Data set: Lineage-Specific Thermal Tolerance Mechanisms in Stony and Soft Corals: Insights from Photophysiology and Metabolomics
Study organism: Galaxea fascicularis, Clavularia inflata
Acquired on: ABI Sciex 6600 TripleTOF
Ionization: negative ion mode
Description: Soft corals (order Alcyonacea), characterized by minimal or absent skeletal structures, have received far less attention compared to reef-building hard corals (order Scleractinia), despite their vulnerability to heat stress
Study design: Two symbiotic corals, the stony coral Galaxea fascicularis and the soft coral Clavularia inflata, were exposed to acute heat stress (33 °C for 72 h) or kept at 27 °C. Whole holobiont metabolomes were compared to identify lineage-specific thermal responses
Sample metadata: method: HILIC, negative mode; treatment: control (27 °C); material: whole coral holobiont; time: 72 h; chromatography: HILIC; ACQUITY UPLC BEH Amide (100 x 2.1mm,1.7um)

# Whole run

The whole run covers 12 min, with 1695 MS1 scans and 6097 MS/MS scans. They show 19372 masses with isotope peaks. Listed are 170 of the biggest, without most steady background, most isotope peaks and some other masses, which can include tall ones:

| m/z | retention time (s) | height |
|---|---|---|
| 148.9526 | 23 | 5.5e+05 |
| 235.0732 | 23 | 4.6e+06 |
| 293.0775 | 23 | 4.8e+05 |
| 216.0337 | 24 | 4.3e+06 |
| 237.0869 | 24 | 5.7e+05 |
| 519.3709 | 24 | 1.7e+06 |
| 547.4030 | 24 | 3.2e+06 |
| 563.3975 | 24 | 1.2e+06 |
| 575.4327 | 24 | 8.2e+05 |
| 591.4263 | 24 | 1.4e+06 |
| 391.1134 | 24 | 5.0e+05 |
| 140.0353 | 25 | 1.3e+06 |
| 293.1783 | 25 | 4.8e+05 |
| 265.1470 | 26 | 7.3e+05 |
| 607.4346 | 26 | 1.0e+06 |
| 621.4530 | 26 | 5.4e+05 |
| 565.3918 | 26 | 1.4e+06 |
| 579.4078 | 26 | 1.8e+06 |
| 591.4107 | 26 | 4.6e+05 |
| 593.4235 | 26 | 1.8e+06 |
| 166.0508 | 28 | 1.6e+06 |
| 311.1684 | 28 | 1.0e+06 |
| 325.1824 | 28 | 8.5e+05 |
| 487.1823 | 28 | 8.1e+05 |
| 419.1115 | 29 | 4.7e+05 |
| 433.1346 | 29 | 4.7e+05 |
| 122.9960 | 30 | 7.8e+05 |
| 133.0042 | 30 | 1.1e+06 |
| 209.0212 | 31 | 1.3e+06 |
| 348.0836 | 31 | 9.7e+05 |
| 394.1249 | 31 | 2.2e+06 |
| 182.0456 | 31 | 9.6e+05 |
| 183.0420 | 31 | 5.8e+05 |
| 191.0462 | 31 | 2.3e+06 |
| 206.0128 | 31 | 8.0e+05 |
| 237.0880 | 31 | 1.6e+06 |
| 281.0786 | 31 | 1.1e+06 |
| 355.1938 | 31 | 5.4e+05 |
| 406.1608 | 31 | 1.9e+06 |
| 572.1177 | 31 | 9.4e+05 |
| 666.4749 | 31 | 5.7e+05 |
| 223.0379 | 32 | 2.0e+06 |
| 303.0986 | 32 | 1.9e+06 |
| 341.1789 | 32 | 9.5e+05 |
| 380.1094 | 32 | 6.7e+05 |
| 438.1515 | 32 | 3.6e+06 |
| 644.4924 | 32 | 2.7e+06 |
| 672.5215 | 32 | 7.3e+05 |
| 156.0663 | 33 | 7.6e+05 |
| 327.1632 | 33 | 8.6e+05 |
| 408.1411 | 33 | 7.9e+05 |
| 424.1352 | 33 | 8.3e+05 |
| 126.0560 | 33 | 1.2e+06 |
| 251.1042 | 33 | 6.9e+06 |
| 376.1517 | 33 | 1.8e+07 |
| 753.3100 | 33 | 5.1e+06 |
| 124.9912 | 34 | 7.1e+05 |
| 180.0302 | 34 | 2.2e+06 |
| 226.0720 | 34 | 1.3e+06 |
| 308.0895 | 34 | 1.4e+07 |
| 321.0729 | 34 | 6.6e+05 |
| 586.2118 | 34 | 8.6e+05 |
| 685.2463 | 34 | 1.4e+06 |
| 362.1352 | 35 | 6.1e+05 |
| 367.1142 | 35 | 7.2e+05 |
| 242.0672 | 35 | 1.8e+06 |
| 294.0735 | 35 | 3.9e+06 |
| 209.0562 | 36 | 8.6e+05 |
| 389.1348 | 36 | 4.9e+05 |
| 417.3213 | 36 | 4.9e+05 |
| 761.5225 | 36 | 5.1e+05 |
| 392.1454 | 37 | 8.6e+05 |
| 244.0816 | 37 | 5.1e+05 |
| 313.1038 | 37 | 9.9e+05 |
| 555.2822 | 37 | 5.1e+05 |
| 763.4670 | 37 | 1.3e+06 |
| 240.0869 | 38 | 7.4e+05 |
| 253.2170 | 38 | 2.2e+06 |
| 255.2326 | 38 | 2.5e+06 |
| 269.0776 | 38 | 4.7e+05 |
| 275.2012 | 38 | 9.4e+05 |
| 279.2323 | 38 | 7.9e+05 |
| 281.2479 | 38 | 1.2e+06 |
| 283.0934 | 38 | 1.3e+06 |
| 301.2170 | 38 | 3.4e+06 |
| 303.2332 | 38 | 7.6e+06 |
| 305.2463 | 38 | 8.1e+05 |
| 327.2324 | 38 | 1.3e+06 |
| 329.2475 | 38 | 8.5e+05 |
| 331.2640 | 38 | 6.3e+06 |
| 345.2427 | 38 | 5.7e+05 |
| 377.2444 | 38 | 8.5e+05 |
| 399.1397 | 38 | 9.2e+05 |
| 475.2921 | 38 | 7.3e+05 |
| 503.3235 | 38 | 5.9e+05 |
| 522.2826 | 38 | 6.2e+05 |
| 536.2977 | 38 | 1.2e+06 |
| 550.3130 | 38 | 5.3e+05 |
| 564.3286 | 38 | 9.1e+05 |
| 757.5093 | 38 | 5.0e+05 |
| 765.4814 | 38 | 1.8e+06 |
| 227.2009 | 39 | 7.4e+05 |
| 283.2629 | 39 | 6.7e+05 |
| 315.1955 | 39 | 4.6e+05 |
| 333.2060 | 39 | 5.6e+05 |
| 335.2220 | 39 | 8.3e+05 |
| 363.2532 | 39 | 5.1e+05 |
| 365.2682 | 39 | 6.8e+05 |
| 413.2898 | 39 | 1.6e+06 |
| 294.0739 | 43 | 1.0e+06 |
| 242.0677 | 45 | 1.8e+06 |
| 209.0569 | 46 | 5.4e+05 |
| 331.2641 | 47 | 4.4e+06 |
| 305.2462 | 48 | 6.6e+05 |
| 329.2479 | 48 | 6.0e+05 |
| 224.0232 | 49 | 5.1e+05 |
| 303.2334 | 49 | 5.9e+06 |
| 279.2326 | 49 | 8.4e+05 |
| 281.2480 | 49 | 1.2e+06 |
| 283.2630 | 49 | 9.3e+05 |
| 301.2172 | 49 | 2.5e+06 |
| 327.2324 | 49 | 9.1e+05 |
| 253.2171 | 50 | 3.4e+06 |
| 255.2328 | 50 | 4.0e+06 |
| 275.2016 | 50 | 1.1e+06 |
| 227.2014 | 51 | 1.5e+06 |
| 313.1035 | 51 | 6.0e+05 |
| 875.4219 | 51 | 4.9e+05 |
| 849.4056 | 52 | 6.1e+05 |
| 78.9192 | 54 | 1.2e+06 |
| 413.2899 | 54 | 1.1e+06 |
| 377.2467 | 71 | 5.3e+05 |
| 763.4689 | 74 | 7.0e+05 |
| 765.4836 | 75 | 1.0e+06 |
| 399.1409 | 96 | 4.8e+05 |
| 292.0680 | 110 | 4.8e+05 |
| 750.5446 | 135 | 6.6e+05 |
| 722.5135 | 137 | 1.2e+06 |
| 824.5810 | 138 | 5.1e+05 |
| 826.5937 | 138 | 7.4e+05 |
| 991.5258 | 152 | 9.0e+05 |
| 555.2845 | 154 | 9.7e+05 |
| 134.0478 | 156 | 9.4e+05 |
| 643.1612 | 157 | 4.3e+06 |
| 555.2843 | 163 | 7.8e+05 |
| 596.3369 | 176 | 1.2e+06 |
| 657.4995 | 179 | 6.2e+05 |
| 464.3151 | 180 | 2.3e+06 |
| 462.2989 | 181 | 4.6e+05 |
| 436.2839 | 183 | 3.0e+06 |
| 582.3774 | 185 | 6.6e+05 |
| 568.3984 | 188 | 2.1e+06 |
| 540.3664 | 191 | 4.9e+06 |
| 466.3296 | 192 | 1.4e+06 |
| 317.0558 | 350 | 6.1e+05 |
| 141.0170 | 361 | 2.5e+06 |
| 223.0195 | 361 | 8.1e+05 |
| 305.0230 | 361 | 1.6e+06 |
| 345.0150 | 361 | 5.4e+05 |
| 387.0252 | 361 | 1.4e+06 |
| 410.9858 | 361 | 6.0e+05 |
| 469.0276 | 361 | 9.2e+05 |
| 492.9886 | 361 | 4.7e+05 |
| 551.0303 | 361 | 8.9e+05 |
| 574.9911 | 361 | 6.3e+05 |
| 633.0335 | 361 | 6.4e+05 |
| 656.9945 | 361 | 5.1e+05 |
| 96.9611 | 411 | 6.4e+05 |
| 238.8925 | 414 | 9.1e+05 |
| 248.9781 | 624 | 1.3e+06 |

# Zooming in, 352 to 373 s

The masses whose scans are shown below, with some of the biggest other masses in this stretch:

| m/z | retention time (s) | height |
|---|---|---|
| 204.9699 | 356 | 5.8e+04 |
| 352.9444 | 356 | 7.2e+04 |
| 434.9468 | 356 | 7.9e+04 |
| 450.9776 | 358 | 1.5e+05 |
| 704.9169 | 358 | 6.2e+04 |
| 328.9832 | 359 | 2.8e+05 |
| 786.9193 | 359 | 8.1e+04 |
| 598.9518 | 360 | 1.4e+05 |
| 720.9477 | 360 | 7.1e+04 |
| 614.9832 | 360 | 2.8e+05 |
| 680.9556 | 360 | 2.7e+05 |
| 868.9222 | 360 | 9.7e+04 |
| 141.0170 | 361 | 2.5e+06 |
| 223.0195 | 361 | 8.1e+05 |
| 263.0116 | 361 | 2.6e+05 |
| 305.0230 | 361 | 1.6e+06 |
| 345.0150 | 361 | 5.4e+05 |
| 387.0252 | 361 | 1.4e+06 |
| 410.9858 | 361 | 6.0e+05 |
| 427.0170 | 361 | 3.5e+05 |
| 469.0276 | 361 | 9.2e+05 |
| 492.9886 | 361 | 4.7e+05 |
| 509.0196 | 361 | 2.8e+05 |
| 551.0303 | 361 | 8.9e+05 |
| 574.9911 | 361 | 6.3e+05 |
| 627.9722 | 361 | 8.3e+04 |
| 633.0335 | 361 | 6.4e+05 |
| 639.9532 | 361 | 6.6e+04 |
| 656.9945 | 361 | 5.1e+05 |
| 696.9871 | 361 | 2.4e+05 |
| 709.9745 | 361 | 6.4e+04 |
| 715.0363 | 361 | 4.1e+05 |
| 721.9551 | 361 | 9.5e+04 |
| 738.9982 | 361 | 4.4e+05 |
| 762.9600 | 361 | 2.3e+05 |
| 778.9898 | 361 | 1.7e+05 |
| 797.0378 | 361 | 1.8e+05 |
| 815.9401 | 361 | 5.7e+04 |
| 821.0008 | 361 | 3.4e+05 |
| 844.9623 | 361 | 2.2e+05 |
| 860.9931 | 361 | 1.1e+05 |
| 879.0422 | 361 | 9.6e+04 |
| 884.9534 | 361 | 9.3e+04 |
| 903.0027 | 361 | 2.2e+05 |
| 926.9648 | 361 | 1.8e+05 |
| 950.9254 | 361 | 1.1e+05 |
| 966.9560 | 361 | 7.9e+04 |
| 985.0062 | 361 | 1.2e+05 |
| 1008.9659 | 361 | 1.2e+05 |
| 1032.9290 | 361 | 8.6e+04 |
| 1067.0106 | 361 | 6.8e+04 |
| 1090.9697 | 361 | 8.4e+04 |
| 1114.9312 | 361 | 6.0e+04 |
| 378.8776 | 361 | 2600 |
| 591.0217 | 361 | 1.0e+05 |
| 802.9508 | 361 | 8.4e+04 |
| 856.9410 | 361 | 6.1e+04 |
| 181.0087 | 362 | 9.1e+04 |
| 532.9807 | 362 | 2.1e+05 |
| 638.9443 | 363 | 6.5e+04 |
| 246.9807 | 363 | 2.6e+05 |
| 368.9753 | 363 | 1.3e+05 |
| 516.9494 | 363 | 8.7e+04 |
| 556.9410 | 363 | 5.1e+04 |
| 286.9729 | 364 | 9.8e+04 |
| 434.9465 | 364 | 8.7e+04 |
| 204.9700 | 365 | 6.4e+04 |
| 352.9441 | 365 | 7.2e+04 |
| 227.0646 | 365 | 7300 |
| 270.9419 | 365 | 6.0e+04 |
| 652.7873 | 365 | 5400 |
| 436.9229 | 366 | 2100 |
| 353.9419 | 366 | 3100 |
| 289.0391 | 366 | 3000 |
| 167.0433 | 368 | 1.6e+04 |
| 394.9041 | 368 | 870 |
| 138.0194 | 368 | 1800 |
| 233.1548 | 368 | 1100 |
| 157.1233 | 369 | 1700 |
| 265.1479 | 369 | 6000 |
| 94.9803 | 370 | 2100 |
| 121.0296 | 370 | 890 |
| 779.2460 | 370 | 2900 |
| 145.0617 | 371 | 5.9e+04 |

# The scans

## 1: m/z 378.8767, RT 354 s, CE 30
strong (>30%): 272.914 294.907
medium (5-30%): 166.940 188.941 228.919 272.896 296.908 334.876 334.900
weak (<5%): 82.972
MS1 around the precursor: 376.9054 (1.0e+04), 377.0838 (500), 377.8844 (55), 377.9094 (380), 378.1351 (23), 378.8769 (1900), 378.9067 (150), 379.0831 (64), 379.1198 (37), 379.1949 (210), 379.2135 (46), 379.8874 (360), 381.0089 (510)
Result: Likely inorganic or metal-containing ion. This scan alone may not settle the call. Confidence 0.67.

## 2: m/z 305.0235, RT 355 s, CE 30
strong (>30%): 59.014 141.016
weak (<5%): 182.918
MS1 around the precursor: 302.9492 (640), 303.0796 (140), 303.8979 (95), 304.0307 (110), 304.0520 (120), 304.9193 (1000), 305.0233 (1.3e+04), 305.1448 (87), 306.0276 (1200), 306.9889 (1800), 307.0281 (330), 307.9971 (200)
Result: Probably not a sample metabolite as such: salt cluster ion, C8H12O8Na3-. Confidence 0.97.

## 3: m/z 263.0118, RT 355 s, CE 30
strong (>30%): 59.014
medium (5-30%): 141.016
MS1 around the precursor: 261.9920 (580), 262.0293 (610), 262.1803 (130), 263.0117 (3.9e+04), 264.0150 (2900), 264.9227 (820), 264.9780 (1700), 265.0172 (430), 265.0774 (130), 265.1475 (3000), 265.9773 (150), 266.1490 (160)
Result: Probably not a sample metabolite as such: salt cluster ion, C6H10O7Na3-. Confidence 0.97.

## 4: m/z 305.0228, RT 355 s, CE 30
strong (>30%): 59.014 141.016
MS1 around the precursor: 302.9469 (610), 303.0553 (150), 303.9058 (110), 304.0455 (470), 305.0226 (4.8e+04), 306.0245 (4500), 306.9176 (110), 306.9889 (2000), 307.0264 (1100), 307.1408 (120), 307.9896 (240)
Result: Probably not a sample metabolite as such: salt cluster ion, C8H12O8Na3-. Confidence 0.97.

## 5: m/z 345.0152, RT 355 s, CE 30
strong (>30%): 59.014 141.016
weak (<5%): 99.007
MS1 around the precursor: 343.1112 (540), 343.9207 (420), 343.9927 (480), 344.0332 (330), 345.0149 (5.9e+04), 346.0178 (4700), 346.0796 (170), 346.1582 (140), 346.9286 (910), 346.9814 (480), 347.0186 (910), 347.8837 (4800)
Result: Probably not a sample metabolite as such: salt cluster ion, C8H13O9Na4-. Confidence 0.91.

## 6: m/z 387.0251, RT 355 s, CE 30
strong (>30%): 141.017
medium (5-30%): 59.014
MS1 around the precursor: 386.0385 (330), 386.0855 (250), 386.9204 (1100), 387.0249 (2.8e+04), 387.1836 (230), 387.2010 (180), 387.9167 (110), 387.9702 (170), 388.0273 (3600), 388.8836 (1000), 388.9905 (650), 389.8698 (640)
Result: Probably not a sample metabolite as such: salt cluster ion, C10H15O10Na4-. This scan alone may not settle the call. Confidence 0.87.

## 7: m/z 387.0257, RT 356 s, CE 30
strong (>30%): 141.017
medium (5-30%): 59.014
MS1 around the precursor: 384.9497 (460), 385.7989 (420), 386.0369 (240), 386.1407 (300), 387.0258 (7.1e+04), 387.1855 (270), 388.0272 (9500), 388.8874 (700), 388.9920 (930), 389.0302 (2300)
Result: Probably not a sample metabolite as such: salt cluster ion, C10H15O10Na4-. Confidence 0.89.

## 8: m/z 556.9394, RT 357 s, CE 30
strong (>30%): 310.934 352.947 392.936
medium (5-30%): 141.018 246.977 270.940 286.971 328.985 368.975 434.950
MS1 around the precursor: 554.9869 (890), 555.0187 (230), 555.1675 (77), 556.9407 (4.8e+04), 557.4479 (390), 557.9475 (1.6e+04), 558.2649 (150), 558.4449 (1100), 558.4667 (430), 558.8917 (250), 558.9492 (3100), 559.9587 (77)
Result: Likely inorganic or metal-containing ion. Confidence 0.80.

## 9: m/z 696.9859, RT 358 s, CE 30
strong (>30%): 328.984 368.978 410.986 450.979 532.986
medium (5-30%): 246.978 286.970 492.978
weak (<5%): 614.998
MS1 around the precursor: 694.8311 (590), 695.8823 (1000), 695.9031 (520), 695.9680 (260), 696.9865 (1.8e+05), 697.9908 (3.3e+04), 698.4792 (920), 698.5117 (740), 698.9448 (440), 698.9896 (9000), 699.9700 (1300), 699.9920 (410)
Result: Likely inorganic or metal-containing ion. Confidence 0.80.

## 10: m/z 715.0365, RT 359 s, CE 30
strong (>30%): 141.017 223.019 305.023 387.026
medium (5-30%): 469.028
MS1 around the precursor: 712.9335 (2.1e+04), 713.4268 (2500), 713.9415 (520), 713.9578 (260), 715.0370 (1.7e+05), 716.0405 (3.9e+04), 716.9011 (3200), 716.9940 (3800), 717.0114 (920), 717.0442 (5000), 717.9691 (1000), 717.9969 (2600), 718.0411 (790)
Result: Probably not a sample metabolite as such: salt cluster ion, C18H27O18Na8-. Confidence 0.83.

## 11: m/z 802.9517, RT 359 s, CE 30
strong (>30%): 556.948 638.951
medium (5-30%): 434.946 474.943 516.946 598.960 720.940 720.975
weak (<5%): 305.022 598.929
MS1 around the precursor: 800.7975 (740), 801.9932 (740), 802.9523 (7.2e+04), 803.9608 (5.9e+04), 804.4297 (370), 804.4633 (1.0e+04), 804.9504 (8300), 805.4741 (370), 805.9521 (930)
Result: Probably not a sample metabolite as such: salt cluster ion, C16H28O21PNa6K2-. Confidence 0.90.

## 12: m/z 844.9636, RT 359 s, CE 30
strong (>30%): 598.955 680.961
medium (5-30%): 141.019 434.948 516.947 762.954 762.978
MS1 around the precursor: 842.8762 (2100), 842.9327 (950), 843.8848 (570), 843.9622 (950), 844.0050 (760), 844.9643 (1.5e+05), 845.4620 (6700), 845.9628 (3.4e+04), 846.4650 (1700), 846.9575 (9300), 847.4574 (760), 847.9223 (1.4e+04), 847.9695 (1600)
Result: Probably not a sample metabolite as such: salt cluster ion, C18H30O22PNa6K2-. Confidence 0.92.

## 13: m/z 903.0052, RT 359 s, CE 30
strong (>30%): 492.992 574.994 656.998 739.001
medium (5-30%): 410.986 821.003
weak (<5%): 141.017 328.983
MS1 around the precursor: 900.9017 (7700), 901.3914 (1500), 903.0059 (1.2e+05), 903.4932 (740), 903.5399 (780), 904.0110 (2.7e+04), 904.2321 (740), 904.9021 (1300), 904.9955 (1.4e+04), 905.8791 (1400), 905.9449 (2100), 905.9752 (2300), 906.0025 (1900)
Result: Probably not a sample metabolite as such: salt cluster ion, C20H31O22F3Na8K-. Confidence 0.91.

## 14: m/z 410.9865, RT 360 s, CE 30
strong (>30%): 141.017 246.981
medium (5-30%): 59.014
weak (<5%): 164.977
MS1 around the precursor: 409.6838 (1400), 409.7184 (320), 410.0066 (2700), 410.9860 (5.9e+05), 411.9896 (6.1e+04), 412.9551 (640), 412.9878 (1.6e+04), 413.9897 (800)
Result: Likely inorganic or metal-containing ion. This scan alone may not settle the call. Confidence 0.78.

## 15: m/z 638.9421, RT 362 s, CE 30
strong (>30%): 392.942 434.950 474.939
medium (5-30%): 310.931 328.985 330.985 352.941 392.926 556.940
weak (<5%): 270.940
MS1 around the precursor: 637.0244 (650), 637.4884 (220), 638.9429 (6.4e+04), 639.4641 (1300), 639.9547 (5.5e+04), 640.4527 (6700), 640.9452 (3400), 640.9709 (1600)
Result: Likely inorganic or metal-containing ion. Confidence 0.80.

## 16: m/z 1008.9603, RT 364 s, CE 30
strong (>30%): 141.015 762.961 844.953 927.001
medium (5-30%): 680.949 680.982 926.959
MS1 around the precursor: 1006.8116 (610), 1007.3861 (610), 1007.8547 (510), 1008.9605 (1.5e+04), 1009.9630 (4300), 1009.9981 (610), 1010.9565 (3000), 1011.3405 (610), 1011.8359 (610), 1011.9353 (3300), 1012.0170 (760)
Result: Probably not a sample metabolite as such: salt cluster ion, C22H36O26PNa8K2-. Confidence 0.90.

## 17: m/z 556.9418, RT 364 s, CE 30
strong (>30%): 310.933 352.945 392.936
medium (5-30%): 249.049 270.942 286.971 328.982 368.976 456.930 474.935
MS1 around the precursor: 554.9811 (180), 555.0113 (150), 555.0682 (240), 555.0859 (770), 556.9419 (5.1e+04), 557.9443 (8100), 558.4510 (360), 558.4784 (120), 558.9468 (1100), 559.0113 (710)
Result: Likely inorganic or metal-containing ion. Confidence 0.80.

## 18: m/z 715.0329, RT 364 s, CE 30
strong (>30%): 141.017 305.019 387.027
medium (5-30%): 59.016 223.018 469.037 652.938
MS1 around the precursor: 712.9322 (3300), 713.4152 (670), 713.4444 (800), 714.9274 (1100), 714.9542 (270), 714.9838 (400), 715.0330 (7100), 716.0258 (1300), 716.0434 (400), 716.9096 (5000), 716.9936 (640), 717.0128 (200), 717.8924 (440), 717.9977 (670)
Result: Probably not a sample metabolite as such: salt cluster ion, C18H27O18Na8-. Confidence 0.83.

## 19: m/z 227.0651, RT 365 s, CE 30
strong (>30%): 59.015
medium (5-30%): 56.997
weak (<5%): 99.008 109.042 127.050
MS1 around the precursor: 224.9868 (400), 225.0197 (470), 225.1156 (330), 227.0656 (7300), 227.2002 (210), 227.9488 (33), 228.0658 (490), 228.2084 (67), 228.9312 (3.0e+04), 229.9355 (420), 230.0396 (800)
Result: Small ions: 59.015 C2H3O2-, 56.997 C2HO2-.

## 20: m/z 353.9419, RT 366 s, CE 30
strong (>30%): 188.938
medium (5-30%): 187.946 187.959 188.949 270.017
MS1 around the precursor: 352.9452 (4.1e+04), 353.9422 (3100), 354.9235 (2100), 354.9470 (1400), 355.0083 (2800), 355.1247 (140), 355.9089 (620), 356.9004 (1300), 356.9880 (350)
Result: No annotation.

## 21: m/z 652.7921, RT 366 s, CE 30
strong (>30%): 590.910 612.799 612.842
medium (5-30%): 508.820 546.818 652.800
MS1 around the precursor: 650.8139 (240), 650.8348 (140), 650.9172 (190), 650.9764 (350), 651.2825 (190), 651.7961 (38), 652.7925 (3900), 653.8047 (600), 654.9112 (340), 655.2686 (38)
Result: Likely inorganic or metal-containing ion. Confidence 0.80.

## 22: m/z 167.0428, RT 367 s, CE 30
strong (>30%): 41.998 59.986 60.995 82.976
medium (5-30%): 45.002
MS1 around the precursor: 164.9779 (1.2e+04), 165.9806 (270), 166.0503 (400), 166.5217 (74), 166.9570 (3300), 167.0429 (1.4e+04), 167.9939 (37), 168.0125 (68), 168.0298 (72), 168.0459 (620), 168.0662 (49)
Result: [M+Na-2H]- of C5H10N2O3, probably Glutamine, NC(=O)CCC(N)C(=O)O. Confidence 0.71. Class: Carboxylic acids and derivatives. This ion alone may not settle the call.
Peak formulas, by exact mass: m/z 41.998 CNO- cyanate | m/z 82.976 CNaO3- (loss of C4H8N2)

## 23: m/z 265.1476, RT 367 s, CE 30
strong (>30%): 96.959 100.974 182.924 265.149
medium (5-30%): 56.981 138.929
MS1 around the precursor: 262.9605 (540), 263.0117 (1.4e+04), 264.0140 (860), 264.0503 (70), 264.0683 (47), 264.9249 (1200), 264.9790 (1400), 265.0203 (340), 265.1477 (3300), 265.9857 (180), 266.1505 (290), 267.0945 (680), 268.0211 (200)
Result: C12H25O4S-; most likely C12H26O4S as [M-H]-. No structure assigned. Some main peaks are unassigned, so the spectrum may be mixed.

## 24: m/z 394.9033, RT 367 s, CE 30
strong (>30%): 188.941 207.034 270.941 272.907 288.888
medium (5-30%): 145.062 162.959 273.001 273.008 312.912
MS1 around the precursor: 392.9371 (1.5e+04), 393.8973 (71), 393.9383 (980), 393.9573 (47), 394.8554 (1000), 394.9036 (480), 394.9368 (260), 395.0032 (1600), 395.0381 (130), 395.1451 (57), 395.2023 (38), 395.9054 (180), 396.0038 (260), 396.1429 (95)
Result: Likely inorganic or metal-containing ion. Confidence 0.80. The spectrum may be mixed.

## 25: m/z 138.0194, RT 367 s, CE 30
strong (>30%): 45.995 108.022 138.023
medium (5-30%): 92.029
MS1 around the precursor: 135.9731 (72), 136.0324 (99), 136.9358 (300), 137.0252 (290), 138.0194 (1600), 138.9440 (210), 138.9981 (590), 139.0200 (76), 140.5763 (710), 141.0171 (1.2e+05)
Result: C6H4NO3-; most likely C6H5NO3 as [M-H]-. No structure assigned. Confidence 0.94.
Possible structures for C6H5NO3 [M-H]- (probability): 4-Nitrophenol, O=[N+]([O-])c1ccc(O)cc1: 0.20 | 2-nitrophenol, O=[N+]([O-])c1ccccc1O: 0.17 | 3-nitrophenol, O=[N+]([O-])c1cccc(O)c1: 0.05 | none of these: 0.58

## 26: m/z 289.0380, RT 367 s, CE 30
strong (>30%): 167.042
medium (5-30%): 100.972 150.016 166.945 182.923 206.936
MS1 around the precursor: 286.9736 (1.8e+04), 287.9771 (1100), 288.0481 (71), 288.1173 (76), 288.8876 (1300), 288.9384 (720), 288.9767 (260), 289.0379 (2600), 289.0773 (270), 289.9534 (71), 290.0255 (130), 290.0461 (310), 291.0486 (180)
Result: Likely inorganic or metal-containing ion. This scan alone may not settle the call. Confidence 0.77.

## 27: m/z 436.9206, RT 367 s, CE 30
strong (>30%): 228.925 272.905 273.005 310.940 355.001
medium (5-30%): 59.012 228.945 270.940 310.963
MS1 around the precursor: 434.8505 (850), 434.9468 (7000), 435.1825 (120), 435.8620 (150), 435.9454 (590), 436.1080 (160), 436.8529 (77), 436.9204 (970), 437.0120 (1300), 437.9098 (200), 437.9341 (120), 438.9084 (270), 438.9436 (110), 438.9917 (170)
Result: Likely inorganic or metal-containing ion. This scan alone may not settle the call. Confidence 0.75. The spectrum may be mixed.

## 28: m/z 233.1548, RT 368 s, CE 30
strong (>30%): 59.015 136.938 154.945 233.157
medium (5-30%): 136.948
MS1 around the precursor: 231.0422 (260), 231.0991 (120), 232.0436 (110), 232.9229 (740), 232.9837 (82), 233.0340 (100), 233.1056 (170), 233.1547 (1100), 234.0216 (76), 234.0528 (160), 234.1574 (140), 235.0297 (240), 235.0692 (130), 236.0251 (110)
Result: Likely inorganic or metal-containing ion. This scan alone may not settle the call. Confidence 0.78. The spectrum may be mixed.

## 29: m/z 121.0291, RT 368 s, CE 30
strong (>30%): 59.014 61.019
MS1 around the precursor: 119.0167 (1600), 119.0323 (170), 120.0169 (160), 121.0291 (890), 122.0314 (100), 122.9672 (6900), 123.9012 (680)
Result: Best ion formula, uncertain: C7H5O2-. Some main peaks are unassigned, so the spectrum may be mixed.

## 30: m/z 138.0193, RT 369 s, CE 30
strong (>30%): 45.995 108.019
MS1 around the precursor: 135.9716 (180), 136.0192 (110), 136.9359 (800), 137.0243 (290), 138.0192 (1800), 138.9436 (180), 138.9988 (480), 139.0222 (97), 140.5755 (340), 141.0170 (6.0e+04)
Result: C6H4NO3-; most likely C6H5NO3 as [M-H]-. No structure assigned. This scan alone may not settle the call. Confidence 0.92.
Possible structures for C6H5NO3 [M-H]- (probability): 3-nitrophenol, O=[N+]([O-])c1cccc(O)c1: 0.35 | 4-Nitrophenol, O=[N+]([O-])c1ccc(O)cc1: 0.24 | 2-nitrophenol, O=[N+]([O-])c1ccccc1O: 0.10 | none of these: 0.31

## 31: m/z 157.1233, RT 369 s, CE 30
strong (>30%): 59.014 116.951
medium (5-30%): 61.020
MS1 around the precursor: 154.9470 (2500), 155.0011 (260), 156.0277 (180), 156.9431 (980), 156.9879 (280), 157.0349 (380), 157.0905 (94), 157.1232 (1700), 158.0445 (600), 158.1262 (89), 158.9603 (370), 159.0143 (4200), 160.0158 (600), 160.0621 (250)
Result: C9H17O2-; most likely C9H18O2 as [M-H]-. No structure assigned. Confidence 0.83. The spectrum may be mixed.
Peak formulas, by exact mass: m/z 59.014 C2H3O2- (loss of C7H14)
Possible structures for C9H18O2 [M-H]- (probability): Heptyl acetate, CCCCCCCOC(C)=O: 0.32 | none of these: 0.68

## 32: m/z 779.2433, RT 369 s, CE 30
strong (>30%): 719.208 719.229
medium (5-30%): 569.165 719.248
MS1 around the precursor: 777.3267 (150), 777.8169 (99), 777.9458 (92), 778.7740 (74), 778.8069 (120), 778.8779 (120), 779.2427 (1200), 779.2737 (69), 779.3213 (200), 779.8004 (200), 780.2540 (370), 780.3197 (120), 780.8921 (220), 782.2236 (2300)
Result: Best ion formula, uncertain: C29H47O24-. This ion alone may not settle the call.

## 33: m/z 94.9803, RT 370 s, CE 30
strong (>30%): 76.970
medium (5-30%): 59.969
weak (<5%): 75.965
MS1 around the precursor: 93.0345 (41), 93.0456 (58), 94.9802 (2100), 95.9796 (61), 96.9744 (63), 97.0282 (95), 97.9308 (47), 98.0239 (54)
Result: The ion is CH3O3S-. This scan alone may not settle the call. Confidence 0.98.
Peak formulas, by exact mass: m/z 76.970 CHO2S- (loss of H2O)
Possible structures for CH4O3S [M-H]- (probability): Methanesulfonic acid, CS(=O)(=O)O: 0.11 | hydroxymethanesulfinic acid, O=S(O)CO: 0.03 | sulfanylmethanetriol, OC(O)(O)S: 0.03 | none of these: 0.83

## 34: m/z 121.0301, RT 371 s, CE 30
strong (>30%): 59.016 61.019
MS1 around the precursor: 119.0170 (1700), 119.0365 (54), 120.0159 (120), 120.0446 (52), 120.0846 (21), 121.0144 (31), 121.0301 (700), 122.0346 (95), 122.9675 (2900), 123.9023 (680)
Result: The ion is C7H5O2-. This scan alone may not settle the call. Some main peaks are unassigned, so the spectrum may be mixed.

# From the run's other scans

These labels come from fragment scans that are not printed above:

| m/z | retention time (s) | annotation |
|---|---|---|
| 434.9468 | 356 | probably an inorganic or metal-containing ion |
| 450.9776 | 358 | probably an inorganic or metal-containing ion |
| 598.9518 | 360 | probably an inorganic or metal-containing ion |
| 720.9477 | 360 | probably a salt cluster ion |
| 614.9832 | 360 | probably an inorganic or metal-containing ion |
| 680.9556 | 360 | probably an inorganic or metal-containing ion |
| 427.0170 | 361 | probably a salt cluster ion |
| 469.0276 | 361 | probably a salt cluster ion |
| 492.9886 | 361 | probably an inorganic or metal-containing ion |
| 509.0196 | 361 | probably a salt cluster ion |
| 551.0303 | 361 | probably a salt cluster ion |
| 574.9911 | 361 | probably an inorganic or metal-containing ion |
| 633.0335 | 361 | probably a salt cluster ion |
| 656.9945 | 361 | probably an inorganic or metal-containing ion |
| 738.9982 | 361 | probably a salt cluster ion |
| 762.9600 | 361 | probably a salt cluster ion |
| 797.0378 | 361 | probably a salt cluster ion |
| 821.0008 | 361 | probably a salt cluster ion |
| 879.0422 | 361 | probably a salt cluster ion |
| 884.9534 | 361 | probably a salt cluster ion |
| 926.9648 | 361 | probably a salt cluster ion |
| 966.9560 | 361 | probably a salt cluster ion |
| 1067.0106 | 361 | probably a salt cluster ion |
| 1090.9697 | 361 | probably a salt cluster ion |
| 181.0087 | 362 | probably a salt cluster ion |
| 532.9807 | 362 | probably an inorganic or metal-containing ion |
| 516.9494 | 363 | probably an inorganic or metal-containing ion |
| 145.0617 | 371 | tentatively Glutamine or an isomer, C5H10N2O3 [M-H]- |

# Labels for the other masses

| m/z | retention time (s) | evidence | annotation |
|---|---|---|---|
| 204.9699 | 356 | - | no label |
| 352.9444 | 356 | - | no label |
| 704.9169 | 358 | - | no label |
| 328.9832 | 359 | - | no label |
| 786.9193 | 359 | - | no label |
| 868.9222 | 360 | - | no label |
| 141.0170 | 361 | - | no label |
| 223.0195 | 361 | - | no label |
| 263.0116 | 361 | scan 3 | probably a salt cluster ion |
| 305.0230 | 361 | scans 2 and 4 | probably a salt cluster ion |
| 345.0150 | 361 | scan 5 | probably a salt cluster ion |
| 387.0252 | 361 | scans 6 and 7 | probably a salt cluster ion |
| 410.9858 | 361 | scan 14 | probably an inorganic or metal-containing ion |
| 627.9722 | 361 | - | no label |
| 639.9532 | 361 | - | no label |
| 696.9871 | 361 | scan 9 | probably an inorganic or metal-containing ion |
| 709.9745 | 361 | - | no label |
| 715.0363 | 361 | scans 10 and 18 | probably a salt cluster ion |
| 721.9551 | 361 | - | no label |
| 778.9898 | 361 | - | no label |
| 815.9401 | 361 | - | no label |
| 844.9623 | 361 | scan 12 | probably a salt cluster ion |
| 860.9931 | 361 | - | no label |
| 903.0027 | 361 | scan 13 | probably a salt cluster ion |
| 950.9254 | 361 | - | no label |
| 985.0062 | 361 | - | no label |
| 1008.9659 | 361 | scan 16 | probably a salt cluster ion |
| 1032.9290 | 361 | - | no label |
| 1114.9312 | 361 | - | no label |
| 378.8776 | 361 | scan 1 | probably an inorganic or metal-containing ion |
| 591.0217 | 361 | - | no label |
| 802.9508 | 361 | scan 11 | probably a salt cluster ion |
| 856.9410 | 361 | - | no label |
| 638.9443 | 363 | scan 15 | probably an inorganic or metal-containing ion |
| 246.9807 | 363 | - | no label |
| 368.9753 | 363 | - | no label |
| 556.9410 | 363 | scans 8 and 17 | probably an inorganic or metal-containing ion |
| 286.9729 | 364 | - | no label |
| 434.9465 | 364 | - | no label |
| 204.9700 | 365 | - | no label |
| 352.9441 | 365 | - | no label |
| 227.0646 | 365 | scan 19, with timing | probably [M-H+CH3COONa]- of the molecule that gives 167.0433 (likely Glutamine) |
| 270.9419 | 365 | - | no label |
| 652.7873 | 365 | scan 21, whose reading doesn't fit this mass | no label |
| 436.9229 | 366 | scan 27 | probably an inorganic or metal-containing ion |
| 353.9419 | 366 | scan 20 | no label |
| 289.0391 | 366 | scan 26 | probably an inorganic or metal-containing ion |
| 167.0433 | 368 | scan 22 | likely Glutamine, C5H10N2O3 [M+Na-2H]- |
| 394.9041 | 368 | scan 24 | probably an inorganic or metal-containing ion |
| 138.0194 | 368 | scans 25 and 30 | probably C6H5NO3 [M-H]- |
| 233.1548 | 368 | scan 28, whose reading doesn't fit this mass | no label |
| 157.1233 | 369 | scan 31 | probably C9H18O2 [M-H]- (the spectrum may be mixed) |
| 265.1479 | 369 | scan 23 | probably C12H26O4S [M-H]- (the spectrum may be mixed) |
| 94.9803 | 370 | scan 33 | probably CH3O3S- |
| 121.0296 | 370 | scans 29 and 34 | tentatively C7H5O2- (the spectrum may be mixed) |
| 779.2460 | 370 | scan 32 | tentatively C29H47O24- |

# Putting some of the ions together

- At 368 s, 2 masses probably come from one molecule, likely Glutamine (C5H10N2O3): 167.0433 [M+Na-2H]- and 227.0646 [M-H+CH3COONa]-.